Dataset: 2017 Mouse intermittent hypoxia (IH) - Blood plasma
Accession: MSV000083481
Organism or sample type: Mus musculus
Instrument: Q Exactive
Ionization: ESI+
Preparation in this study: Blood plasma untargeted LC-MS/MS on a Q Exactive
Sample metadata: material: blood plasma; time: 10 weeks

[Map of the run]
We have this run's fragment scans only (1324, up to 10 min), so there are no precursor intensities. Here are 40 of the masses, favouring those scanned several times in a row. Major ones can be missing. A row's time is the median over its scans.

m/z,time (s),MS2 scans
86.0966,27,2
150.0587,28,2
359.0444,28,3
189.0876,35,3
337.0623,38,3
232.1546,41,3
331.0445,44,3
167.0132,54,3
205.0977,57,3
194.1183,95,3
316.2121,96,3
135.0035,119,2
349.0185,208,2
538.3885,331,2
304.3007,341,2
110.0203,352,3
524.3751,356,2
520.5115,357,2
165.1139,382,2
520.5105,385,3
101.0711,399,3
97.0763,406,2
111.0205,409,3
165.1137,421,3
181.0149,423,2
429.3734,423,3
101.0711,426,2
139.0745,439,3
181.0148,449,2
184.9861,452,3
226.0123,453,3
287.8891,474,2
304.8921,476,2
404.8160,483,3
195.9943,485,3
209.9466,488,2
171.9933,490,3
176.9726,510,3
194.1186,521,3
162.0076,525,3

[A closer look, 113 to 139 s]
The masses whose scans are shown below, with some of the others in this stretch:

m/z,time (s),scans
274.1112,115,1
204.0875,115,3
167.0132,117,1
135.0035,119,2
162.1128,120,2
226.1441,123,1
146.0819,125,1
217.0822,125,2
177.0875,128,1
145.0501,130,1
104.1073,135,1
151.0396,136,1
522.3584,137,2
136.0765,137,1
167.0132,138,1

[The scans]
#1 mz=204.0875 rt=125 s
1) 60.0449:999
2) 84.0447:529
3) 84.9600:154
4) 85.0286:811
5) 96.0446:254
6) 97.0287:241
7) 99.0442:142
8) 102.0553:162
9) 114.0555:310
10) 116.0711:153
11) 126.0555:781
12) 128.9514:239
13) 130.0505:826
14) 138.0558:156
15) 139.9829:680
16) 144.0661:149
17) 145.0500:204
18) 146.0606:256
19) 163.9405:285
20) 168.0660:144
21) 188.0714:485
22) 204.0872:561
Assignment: Composition C8H14NO5+; not identified further. (p = 0.97).
Assigned peaks: 60.0449 C2H6NO+; 84.0447 C4H6NO+; 85.0286 C4H5O2+; 96.0446 C5H6NO+; 97.0287 C5H5O2+; 99.0442 C5H7O2+; 102.0553 C4H8NO2+; 114.0555 C5H8NO2+ (loss of C3H6O3); 116.0711 C5H10NO2+ (loss of C3H4O3); 126.0555 C6H8NO2+ (loss of C2H6O3); 130.0505 C5H8NO3+ (loss of C3H6O2); 138.0558 C7H8NO2+; 144.0661 C6H10NO3+ (loss of C2H4O2); 145.0500 C6H9O4+ (loss of C2H5NO); 168.0660 C8H10NO3+ (loss of 2 H2O); 204.0872 C8H14NO5+ precursor
Candidates for C8H15NO6 [M+H-H2O]+, with the chance of each: N-Acetyl-glucopyranosylamine, CC(=O)NC1OC(CO)C(O)C(O)C1O 11%; other 89%

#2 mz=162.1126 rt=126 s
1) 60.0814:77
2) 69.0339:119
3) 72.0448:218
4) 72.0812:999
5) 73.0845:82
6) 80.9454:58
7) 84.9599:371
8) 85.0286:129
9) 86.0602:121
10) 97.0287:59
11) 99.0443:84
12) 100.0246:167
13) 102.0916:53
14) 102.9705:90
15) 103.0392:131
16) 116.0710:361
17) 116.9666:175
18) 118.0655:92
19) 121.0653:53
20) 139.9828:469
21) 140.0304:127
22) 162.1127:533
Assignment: Composition C7H16NO3+; not identified further. (p = 1.00).
Assigned peaks: 60.0814 C3H10N+; 69.0339 C4H5O+; 72.0448 C3H6NO+ (loss of C4H10O2); 72.0812 C4H10N+ (loss of C3H6O3); 85.0286 C4H5O2+; 86.0602 C4H8NO+ (loss of C3H8O2); 99.0443 C5H7O2+; 102.0916 C5H12NO+ (loss of C2H4O2); 103.0392 C4H7O3+ (loss of C3H9N); 116.0710 C5H10NO2+ (loss of C2H6O); 162.1127 C7H16NO3+ precursor

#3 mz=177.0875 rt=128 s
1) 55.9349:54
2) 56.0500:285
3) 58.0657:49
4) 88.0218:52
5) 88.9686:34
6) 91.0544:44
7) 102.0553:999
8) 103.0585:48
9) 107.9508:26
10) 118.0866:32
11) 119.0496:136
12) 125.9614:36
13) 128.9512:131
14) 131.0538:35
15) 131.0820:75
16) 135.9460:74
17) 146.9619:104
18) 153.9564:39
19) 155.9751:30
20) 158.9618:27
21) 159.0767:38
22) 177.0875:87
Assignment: Likely formula C6H12N2O4 ([M+H]+, ion C6H13N2O4+). (p = 0.98).
Assigned peaks: 56.0500 C3H6N+; 58.0657 C3H8N+; 102.0553 C4H8NO2+ (loss of C2H5NO2); 131.0820 C5H11N2O2+ (loss of CH2O2); 177.0875 C6H13N2O4+ precursor
Candidates for C6H12N2O4 [M+H]+, with the chance of each: Ethylenediaminediacetic acid, O=C(O)CNCCNCC(=O)O 45%; 2-amino-3-(carboxymethylamino)butanoic acid, CC(NCC(=O)O)C(N)C(=O)O 25%; 2-amino-4-(2-aminoacetyl)oxybutanoic acid, NCC(=O)OCCC(N)C(=O)O 6%; other 24%

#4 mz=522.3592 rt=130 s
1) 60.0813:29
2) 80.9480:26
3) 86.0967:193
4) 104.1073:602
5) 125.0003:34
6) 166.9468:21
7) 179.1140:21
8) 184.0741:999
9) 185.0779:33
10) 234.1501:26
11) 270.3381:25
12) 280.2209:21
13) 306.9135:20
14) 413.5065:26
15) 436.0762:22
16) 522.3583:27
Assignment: lysophosphatidylcholine; LPC 18:1; C26H52NO7P; [M+H]+.
Assigned peaks: 86.0967 C5H12N+; 104.1073 C5H14NO+; 184.0741 C5H15NO4P+; 522.3583 C26H53NO7P+ precursor

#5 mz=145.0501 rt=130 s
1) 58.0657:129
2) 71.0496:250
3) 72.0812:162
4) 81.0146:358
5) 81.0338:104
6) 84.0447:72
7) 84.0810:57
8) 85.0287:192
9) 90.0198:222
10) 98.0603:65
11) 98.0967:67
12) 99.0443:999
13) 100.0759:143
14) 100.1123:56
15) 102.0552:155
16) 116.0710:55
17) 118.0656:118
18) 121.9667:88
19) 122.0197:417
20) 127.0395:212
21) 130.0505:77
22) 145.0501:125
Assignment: Composition C6H9O4+; not identified further. (p = 0.95).
Assigned peaks: 71.0496 C4H7O+ (loss of C2H2O3); 81.0338 C5H5O+ (loss of CH2O2 + H2O); 85.0287 C4H5O2+ (loss of C2H4O2); 99.0443 C5H7O2+ (loss of CH2O2); 127.0395 C6H7O3+ (loss of H2O); 145.0501 C6H9O4+ precursor

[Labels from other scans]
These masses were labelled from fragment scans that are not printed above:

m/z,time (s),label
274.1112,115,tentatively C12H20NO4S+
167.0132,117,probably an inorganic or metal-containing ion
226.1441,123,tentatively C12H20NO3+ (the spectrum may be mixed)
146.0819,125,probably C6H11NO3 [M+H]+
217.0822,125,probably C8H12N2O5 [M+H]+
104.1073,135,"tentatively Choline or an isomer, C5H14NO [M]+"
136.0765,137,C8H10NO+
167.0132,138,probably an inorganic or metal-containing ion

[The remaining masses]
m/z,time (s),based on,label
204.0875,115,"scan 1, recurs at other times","C8H14NO5+ (perhaps background, or a peak's tail)"
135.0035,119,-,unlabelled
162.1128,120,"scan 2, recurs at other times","C7H16NO3+ (perhaps background, or a peak's tail)"
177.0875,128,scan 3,probably C6H12N2O4 [M+H]+
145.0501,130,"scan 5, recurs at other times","C6H9O4+ (perhaps background, or a peak's tail)"
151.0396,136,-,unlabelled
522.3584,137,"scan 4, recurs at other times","LPC 18:1, C26H52NO7P [M+H]+ (perhaps background, or a peak's tail)"